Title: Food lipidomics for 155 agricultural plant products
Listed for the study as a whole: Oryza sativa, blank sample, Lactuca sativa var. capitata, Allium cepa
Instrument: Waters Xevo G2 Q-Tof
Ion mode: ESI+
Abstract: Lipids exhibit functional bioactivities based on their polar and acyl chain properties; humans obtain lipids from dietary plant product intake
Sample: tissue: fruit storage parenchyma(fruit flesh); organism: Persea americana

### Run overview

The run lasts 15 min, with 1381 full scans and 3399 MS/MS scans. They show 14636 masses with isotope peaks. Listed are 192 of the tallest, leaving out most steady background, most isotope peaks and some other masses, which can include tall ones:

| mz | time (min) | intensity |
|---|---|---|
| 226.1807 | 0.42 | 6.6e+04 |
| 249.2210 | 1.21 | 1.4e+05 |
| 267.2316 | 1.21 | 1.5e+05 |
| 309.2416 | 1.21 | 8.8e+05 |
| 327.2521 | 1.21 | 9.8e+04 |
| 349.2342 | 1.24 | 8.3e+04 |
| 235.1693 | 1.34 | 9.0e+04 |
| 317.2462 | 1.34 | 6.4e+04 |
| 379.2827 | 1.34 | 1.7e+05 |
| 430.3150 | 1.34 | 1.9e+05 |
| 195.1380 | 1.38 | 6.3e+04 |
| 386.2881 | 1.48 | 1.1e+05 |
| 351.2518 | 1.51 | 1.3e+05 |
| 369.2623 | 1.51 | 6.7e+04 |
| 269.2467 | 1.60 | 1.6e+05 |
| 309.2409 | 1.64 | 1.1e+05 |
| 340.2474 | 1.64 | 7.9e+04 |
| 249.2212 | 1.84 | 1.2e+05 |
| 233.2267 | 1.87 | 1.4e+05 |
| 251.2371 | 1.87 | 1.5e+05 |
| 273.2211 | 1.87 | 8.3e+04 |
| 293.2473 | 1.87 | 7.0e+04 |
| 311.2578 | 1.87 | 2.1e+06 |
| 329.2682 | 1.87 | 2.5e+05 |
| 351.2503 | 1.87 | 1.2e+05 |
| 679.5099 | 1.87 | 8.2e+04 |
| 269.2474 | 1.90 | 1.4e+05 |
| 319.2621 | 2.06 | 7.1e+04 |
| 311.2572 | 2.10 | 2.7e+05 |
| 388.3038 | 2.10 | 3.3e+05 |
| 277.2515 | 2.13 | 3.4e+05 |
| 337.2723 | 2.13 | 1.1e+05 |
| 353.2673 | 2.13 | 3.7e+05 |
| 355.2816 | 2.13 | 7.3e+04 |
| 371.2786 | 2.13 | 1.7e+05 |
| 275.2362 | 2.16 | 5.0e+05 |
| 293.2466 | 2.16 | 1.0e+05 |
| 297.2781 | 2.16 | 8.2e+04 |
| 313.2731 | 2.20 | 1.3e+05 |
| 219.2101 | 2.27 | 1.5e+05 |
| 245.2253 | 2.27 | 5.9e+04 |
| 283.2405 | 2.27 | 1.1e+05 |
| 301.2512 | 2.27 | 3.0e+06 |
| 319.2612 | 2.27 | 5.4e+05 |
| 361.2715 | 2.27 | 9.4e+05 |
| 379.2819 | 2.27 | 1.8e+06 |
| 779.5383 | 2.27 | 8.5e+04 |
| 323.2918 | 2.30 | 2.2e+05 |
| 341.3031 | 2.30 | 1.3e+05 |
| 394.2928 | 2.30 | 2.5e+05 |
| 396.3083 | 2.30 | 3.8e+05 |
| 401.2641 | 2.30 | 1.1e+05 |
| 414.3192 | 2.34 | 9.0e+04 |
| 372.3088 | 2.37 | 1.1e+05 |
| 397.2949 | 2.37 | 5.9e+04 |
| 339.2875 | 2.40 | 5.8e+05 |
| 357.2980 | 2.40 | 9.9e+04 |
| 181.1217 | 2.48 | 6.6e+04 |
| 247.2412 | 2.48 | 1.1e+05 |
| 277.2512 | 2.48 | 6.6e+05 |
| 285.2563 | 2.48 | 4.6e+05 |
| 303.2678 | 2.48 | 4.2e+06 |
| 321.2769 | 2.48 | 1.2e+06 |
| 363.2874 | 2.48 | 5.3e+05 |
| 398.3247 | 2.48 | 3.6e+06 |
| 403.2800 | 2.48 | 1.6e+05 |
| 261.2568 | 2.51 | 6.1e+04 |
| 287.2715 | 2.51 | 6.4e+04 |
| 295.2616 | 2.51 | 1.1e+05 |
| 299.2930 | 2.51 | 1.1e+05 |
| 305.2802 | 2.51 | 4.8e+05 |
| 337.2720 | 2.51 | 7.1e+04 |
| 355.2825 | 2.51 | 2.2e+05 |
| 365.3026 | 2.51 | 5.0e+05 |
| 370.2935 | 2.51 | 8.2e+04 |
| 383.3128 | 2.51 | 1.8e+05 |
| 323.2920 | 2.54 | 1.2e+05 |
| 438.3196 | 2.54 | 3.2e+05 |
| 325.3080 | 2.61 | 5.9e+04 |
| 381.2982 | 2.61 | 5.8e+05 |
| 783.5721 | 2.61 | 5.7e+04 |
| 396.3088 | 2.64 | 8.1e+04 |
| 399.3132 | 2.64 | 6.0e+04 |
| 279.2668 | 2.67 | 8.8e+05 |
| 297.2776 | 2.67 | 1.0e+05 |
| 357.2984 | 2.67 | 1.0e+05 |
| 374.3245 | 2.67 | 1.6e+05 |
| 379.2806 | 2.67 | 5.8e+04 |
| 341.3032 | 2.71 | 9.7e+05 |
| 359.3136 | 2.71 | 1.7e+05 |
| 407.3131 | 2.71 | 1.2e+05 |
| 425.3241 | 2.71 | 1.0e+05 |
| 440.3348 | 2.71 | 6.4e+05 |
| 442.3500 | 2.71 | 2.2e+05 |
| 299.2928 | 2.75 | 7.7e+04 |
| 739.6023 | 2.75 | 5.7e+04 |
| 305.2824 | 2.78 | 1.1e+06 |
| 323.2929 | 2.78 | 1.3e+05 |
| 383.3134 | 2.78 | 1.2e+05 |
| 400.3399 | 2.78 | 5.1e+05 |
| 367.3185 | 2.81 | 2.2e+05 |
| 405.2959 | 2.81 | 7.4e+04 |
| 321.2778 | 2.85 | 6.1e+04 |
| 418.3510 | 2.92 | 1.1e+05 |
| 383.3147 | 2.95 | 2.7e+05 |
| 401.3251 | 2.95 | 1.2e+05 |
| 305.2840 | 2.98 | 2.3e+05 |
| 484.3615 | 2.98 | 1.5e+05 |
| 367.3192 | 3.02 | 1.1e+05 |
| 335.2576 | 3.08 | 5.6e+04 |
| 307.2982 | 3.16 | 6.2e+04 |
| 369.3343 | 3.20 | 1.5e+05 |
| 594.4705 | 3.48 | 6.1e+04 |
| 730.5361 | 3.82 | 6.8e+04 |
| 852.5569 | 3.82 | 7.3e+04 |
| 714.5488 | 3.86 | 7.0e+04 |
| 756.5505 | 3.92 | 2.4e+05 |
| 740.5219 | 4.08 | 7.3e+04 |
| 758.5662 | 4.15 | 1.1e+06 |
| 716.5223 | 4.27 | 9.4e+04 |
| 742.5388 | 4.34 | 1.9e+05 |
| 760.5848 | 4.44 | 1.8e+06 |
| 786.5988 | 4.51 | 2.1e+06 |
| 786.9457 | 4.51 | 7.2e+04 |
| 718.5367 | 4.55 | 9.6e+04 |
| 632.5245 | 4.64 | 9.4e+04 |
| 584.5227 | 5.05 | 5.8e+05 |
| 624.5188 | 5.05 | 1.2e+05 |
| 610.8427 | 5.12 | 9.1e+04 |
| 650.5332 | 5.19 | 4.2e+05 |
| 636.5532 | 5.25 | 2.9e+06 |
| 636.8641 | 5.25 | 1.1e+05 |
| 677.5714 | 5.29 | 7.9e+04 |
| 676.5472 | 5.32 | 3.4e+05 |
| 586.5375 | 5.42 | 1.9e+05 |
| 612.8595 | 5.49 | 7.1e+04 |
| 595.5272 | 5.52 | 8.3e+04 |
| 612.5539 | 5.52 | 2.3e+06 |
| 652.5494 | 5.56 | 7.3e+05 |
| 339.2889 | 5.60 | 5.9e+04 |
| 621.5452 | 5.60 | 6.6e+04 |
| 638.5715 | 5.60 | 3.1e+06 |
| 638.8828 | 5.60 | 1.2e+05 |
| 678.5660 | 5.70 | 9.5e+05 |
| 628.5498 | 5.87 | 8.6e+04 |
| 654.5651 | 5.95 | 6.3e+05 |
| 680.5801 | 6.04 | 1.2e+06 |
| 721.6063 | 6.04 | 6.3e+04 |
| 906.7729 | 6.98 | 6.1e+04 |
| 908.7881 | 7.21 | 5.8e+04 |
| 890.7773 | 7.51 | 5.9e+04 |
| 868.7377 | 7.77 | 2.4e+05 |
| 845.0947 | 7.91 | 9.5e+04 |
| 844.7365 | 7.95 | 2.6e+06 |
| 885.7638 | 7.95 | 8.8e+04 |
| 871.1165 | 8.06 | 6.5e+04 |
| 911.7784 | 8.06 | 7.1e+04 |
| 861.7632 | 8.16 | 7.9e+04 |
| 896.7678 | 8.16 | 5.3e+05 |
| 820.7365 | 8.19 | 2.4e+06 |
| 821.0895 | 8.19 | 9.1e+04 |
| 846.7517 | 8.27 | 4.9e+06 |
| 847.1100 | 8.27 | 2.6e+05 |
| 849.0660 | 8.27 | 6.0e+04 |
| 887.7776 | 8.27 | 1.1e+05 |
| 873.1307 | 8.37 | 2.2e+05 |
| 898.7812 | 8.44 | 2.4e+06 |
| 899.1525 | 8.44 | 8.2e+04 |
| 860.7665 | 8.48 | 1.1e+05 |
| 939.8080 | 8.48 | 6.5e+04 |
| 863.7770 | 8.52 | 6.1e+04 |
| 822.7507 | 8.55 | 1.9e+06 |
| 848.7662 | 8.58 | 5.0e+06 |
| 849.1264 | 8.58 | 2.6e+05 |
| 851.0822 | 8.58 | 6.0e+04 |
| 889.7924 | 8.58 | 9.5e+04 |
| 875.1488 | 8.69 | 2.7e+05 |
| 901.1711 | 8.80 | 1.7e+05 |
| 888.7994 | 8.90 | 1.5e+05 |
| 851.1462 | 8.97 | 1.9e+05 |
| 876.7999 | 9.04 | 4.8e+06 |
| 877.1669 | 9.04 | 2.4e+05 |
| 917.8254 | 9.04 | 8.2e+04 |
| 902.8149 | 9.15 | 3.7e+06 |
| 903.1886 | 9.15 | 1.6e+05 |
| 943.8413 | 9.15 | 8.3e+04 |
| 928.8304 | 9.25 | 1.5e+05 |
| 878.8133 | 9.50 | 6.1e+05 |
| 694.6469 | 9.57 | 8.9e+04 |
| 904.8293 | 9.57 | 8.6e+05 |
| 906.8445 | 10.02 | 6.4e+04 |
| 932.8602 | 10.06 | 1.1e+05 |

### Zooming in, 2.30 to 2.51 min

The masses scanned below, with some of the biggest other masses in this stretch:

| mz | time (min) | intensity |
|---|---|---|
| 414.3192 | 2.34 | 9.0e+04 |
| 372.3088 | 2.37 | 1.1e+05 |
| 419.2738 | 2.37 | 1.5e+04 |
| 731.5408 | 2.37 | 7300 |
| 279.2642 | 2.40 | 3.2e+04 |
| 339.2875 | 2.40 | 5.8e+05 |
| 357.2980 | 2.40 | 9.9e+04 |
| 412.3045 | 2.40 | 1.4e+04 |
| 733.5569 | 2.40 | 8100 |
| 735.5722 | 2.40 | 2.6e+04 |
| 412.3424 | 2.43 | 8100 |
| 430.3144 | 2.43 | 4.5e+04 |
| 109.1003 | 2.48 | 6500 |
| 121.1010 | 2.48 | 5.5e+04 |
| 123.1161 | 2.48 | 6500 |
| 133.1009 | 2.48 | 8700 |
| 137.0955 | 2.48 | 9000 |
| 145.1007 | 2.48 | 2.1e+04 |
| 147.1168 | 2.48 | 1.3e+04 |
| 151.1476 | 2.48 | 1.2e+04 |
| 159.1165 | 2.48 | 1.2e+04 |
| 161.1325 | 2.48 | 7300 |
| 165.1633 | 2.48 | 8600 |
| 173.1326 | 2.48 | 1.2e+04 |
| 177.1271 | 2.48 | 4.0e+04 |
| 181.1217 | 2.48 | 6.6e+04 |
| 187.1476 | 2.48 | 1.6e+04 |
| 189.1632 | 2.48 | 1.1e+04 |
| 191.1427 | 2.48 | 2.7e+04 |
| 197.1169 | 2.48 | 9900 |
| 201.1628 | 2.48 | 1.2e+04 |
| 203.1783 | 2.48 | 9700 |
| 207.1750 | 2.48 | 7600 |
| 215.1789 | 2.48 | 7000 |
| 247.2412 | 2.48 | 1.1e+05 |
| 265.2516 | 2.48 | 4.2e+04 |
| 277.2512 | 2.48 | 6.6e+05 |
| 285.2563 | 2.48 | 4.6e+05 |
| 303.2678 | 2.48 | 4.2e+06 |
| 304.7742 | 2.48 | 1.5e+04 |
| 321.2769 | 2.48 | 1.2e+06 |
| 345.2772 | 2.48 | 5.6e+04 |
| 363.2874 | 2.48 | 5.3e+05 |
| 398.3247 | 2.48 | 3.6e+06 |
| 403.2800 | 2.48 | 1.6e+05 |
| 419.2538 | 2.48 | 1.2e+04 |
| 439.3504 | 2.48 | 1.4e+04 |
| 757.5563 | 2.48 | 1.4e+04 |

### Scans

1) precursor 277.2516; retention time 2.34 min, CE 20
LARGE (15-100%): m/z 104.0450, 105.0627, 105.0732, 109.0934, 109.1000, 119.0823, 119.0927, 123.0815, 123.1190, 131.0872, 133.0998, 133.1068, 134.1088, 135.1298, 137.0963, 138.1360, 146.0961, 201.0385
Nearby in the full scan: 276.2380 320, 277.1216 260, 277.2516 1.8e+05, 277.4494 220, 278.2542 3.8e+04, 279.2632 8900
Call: Tentative composition C19H33O+. Much of the strong signal is not assigned to this ion.

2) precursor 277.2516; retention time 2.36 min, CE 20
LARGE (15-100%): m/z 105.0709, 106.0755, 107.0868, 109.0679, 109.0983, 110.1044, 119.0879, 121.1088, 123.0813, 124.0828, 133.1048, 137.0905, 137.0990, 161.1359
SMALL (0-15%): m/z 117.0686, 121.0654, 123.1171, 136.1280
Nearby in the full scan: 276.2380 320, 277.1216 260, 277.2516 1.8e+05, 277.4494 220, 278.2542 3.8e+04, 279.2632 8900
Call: Composition C19H33O+; not identified further. Much of the strong signal is not assigned to this ion.

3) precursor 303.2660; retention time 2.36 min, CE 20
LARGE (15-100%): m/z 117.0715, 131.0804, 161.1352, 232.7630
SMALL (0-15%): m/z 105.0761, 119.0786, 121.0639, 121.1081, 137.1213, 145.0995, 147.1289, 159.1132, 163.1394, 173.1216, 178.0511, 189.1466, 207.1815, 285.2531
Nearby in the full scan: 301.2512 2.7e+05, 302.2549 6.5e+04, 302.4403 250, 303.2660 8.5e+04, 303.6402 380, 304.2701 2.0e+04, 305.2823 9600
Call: Formula: undetermined. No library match.

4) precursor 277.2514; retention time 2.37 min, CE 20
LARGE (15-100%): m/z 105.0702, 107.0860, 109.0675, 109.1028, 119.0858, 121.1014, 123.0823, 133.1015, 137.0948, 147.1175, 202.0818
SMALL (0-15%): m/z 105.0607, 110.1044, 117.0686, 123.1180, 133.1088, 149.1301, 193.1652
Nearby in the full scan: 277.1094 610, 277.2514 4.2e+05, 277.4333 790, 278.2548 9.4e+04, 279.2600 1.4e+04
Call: Tentative composition C19H33O+. This scan alone may not settle the call. Estimated probability 0.88.
Annotated peaks:
- 105.0702: C8H9+
- 107.0860: C8H11+
- 119.0858: C9H11+
- 133.1015: C10H13+
- 147.1175: C11H15+

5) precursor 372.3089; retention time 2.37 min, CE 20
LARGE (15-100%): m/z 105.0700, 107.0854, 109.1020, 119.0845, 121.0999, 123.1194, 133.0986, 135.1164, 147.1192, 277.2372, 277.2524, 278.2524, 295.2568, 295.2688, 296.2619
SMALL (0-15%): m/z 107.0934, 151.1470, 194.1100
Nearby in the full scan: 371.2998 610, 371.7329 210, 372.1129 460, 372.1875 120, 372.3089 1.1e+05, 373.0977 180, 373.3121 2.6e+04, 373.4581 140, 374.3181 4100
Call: Ion C21H42NO4+, likely [M+NH4]+ of C21H38O4; structure open.

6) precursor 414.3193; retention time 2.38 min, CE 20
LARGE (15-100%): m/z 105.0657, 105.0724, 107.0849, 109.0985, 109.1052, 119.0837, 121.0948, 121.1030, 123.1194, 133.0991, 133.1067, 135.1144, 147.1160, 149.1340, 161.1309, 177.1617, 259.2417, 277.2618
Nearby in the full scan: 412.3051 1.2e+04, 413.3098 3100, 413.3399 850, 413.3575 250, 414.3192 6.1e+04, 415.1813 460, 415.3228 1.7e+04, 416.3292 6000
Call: Tentative composition C23H44NO5+. Much of the strong signal is not assigned to this ion.

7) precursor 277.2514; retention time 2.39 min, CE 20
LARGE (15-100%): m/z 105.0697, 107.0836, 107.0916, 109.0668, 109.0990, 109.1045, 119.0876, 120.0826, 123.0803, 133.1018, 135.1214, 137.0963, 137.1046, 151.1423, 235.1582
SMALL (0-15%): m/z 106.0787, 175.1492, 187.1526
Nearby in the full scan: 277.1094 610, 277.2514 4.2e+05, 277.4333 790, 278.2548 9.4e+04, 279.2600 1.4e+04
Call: Fragments with one fitting formula: 133.1018 C10H13+, 105.0697 C8H9+. Formula: undetermined. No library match.

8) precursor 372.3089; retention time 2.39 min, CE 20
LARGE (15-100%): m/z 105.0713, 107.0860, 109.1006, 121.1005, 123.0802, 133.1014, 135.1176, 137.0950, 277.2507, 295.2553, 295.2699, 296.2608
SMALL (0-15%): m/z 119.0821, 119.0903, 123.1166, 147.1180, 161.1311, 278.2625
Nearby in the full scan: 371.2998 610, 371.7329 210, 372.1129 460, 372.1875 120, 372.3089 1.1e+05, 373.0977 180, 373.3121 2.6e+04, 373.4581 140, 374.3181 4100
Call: Composition C21H42NO4+; not identified further. This scan alone may not settle the call.

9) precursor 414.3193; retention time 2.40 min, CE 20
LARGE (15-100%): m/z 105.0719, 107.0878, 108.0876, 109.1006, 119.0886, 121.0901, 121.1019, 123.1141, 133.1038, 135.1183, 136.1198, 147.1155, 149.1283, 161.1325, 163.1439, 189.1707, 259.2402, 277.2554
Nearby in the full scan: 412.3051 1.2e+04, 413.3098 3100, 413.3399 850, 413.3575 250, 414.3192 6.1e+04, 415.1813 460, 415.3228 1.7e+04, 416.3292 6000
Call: Tentative composition C23H44NO5+. Much of the strong signal is not assigned to this ion.

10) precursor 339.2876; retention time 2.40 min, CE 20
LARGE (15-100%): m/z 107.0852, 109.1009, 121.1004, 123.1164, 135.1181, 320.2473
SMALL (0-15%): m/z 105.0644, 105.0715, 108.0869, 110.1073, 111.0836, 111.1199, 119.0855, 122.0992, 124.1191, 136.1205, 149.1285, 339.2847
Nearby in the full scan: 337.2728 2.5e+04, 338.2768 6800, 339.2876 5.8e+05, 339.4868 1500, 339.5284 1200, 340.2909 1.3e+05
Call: Tentative composition C21H39O3+. This scan alone may not settle the call. Estimated probability 0.87.
Annotated peaks:
- 107.0852: C8H11+
- 109.1009: C8H13+

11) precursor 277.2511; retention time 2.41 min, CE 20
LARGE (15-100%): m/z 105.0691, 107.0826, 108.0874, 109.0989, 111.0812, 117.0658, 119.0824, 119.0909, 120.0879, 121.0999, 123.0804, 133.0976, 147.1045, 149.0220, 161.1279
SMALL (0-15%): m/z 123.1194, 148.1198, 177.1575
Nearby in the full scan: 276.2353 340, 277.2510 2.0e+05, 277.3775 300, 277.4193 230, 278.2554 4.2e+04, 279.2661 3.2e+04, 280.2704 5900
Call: Tentative composition C19H33O+. Much of the strong signal is not assigned to this ion.

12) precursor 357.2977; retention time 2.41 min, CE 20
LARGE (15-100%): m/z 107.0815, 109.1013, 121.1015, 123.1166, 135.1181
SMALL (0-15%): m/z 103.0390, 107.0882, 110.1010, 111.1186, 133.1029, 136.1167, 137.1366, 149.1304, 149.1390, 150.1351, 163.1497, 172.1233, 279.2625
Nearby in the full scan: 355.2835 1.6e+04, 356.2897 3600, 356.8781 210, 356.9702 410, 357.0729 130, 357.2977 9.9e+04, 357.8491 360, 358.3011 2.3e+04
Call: Tentative composition C21H41O4+. This ion alone may not settle the call. Estimated probability 0.87.
Annotated peaks:
- 103.0390: C4H7O3+
- 109.1013: C8H13+

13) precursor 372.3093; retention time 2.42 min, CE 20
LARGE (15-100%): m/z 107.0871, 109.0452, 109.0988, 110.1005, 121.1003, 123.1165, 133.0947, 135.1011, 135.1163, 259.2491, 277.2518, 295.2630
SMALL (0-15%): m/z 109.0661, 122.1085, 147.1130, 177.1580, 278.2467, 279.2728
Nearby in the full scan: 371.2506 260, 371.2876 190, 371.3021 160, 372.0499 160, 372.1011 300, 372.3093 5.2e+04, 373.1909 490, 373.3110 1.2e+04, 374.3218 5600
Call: Composition C21H42NO4+; not identified further. Estimated probability 0.95.
Annotated peaks:
- 135.1011: C6H15O3+
- 277.2518: C19H33O+
- 278.2467: C18H32NO+
- 295.2630: C19H35O2+ (loss of C2H7NO2)

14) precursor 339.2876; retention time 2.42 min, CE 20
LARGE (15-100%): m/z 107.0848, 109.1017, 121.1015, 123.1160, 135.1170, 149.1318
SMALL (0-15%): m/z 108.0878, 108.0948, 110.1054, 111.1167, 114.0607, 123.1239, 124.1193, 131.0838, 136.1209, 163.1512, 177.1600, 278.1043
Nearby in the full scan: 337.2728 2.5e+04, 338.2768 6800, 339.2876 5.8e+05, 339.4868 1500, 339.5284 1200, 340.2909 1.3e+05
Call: Elutes with scan 12, and the two masses fit one molecule, C21H40O4, as [M+H]+ there and [M+H-H2O]+ here. So this ion is probably C21H39O3+.
Annotated peaks:
- 107.0848: C8H11+
- 109.1017: C8H13+
- 111.1167: C8H15+
- 149.1318: C11H17+
Structure candidates for C21H38O3 [M+H]+, most likely first:
- 0.19 Glycidyl oleate, CCCCCCCCC=CCCCCCCCC(=O)OCC1CO1
- 0.81 not listed

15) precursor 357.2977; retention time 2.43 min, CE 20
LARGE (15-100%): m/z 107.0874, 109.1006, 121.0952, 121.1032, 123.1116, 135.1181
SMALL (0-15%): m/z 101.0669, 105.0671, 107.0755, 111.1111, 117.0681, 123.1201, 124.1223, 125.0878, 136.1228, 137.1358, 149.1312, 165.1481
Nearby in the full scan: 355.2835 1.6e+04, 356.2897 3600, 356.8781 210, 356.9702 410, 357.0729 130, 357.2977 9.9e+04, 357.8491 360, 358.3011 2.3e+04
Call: Ion C21H41O4+, likely [M+H]+ of C21H40O4; structure open. Much of the strong signal is not assigned to this ion.

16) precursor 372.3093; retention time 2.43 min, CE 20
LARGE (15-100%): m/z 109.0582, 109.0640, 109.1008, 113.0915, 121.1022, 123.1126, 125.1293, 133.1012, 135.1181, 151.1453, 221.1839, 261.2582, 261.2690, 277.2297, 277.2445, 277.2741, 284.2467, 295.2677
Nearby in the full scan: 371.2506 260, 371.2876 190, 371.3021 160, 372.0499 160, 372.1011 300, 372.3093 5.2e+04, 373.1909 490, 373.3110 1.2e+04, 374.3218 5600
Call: Tentative composition C21H42NO4+. Much of the strong signal is not assigned to this ion.

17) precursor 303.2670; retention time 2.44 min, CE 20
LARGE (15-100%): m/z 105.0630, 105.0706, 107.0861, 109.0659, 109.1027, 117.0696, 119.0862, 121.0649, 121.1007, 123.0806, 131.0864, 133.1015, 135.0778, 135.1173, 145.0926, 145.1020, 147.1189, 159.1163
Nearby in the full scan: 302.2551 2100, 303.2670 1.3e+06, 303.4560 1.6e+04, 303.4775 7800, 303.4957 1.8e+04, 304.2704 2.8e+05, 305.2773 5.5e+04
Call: Composition C21H35O+; not identified further. Estimated probability 0.99.
Annotated peaks:
- 105.0706: C8H9+
- 107.0861: C8H11+
- 109.0659: C7H9O+
- 117.0696: C9H9+
- 119.0862: C9H11+
- 121.0649: C8H9O+
- 123.0806: C8H11O+
- 131.0864: C10H11+
- 133.1015: C10H13+
- 145.1020: C11H13+
- 159.1163: C12H15+

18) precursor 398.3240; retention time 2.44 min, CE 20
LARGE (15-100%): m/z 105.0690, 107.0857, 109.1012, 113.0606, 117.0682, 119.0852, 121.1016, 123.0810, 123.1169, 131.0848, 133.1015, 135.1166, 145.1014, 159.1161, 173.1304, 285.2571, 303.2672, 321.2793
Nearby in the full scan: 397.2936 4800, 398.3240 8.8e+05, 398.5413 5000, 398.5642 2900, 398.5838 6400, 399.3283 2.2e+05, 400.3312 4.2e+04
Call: Ion C23H44NO4+, likely [M+NH4]+ of C23H40O4; structure open. Estimated probability 0.99.
Annotated peaks:
- 105.0690: C8H9+
- 107.0857: C8H11+
- 109.1012: C8H13+
- 113.0606: C6H9O2+
- 119.0852: C9H11+
- 123.0810: C8H11O+
- 131.0848: C10H11+
- 133.1015: C10H13+
- 145.1014: C11H13+
- 159.1161: C12H15+
- 285.2571: C21H33+
- 303.2672: C21H35O+
- 321.2793: C21H37O2+ (loss of C2H7NO2)

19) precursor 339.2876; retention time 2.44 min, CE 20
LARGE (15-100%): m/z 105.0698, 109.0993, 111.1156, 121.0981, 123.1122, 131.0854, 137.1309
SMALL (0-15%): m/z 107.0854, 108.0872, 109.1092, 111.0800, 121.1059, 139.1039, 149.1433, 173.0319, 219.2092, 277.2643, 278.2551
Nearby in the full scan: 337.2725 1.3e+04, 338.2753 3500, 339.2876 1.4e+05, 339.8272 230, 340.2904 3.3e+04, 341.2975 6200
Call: Appears at about the same time as scan 15, and together they fit one molecule, C21H40O4, as [M+H]+ there and [M+H-H2O]+ here. So this ion is probably C21H39O3+.

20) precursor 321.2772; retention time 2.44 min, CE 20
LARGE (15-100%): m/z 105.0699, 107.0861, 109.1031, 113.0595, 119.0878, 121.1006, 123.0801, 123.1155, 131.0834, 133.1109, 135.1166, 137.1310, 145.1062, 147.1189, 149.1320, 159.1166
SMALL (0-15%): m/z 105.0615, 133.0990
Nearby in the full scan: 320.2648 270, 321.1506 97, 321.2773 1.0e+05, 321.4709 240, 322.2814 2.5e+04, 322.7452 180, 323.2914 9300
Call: Elutes with scan 18, which has this ion among its fragments, so it may be a piece broken off in the ion source. From this scan alone: Composition C21H37O2+; not identified further. This scan alone may not settle the call. Estimated probability 0.96.
Annotated peaks:
- 105.0699: C8H9+
- 107.0861: C8H11+
- 113.0595: C6H9O2+
- 123.0801: C8H11O+
- 149.1320: C11H17+
- 159.1166: C12H15+

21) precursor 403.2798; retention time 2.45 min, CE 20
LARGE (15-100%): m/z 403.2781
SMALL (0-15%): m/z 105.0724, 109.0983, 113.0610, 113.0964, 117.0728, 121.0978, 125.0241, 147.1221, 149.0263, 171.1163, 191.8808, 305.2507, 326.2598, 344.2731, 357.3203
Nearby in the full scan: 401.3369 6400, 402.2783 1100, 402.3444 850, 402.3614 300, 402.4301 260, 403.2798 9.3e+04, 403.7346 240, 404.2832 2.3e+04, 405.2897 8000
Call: Comes out with scan 18, and together they fit one molecule, C23H40O4, as [M+NH4]+ there and [M+Na]+ here. Without that clue: Fragments with one fitting formula: 171.1163 C13H15+, 125.0241 C6H5O3+, 113.0964 C7H13O+. Formula candidates: C23H40NaO4+ 0.42. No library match.

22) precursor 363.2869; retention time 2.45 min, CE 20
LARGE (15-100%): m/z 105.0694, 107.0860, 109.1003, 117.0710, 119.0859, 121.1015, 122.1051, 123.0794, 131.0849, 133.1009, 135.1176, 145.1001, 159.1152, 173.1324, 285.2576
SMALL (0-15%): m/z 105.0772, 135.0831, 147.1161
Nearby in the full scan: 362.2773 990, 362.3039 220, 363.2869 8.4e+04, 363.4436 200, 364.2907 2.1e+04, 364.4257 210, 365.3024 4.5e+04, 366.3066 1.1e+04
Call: Comes out with scan 18, and together they fit one molecule, C23H40O4, as [M+NH4]+ there and [M+H-H2O]+ here. So this ion is probably C23H39O3+.
Annotated peaks:
- 105.0694: C8H9+
- 107.0860: C8H11+
- 109.1003: C8H13+
- 119.0859: C9H11+
- 123.0794: C8H11O+
- 131.0849: C10H11+
- 133.1009: C10H13+
- 147.1161: C11H15+
- 173.1324: C13H17+
- 285.2576: C21H33+ (loss of C2H6O3)

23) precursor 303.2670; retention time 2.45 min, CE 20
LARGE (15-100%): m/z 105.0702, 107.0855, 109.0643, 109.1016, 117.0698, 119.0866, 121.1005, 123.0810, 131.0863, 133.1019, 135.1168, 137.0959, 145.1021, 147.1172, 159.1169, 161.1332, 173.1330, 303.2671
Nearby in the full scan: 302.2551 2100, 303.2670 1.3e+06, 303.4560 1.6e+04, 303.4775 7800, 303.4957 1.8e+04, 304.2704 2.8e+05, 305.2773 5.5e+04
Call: Appears at about the same time as scan 18, which has this ion among its fragments, so it may be a piece formed before the scan. Without that clue: Composition C21H35O+; not identified further. Estimated probability 0.99.
Annotated peaks:
- 105.0702: C8H9+
- 107.0855: C8H11+
- 109.0643: C7H9O+
- 109.1016: C8H13+
- 117.0698: C9H9+
- 119.0866: C9H11+
- 123.0810: C8H11O+
- 131.0863: C10H11+
- 133.1019: C10H13+
- 137.0959: C9H13O+
- 145.1021: C11H13+
- 147.1172: C11H15+
- 159.1169: C12H15+
- 161.1332: C12H17+
- 173.1330: C13H17+
- 303.2671: C21H35O+ precursor

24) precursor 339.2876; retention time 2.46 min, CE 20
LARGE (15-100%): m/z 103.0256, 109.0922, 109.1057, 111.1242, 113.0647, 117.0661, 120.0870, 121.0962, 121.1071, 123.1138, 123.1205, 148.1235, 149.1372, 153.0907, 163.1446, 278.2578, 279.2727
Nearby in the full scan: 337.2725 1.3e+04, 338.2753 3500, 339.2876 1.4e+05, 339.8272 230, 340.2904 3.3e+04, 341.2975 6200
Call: Comes out with scan 15, and together they fit one molecule, C21H40O4, as [M+H]+ there and [M+H-H2O]+ here. So this ion is probably C21H39O3+.

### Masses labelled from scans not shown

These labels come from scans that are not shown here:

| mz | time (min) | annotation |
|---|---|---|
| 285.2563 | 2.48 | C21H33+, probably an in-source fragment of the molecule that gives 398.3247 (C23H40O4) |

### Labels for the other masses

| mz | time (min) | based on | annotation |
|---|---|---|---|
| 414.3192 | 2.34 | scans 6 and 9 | tentatively C23H44NO5+ (the spectrum may be mixed) |
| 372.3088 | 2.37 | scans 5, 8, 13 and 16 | probably C21H38O4 [M+NH4]+ |
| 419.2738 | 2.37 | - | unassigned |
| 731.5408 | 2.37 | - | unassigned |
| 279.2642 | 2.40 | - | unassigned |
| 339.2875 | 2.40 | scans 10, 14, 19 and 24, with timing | probably [M+H-H2O]+ of the molecule that gives 357.2980 (C21H40O4) |
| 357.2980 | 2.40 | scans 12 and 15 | probably C21H40O4 [M+H]+ (the spectrum may be mixed) |
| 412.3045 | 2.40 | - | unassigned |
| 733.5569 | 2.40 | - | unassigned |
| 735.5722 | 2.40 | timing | probably [2M+Na]+ of the molecule that gives 357.2980 (C21H40O4) |
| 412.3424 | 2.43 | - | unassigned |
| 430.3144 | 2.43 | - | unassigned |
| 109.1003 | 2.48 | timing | probably an in-source fragment of the molecule that gives 398.3247 (C23H40O4) |
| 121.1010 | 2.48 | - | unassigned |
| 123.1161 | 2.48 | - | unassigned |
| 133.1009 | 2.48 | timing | probably an in-source fragment of the molecule that gives 398.3247 (C23H40O4) |
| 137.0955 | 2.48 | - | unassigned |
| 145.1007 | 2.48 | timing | probably an in-source fragment of the molecule that gives 398.3247 (C23H40O4) |
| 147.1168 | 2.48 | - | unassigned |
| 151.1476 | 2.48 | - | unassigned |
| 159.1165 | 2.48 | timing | probably an in-source fragment of the molecule that gives 398.3247 (C23H40O4) |
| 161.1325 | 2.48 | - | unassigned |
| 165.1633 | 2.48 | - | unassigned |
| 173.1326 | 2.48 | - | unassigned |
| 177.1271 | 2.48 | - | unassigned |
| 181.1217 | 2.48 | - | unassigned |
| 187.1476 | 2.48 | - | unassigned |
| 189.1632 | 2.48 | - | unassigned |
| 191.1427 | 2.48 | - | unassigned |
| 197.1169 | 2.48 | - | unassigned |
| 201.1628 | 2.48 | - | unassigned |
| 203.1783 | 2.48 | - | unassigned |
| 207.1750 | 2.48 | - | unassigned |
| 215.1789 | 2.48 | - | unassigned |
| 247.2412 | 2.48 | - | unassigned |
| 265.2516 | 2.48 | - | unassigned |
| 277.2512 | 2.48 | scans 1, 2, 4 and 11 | tentatively C19H33O+ (the spectrum may be mixed), in a PEG-type series, so probably a contaminant |
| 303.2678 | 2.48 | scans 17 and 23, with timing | C21H35O+, probably an in-source fragment of the molecule that gives 398.3247 (C23H40O4) |
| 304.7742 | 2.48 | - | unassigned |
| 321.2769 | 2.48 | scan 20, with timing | C21H37O2+, probably an in-source fragment of the molecule that gives 398.3247 (C23H40O4) |
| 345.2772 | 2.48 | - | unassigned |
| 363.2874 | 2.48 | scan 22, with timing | probably [M+H-H2O]+ of the molecule that gives 398.3247 (C23H40O4) |
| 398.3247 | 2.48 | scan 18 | probably C23H40O4 [M+NH4]+ |
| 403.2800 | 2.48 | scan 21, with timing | probably [M+Na]+ of the molecule that gives 398.3247 (C23H40O4) |
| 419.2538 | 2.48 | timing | probably [M+K]+ of the molecule that gives 398.3247 (C23H40O4) |
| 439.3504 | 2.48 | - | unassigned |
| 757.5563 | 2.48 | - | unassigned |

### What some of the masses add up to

- At 2.40 min, 3 masses probably come from one molecule, C21H40O4: 357.2980 [M+H]+, 339.2875 [M+H-H2O]+ and 735.5722 [2M+Na]+.
- At 2.48 min, 11 masses probably come from one molecule, C23H40O4: 398.3247 [M+NH4]+, 403.2800 [M+Na]+, 419.2538 [M+K]+, 363.2874 [M+H-H2O]+, 109.1003 fragment, 133.1009 fragment, 145.1007 fragment, 159.1165 fragment, 285.2563 fragment, 303.2678 fragment and 321.2769 fragment.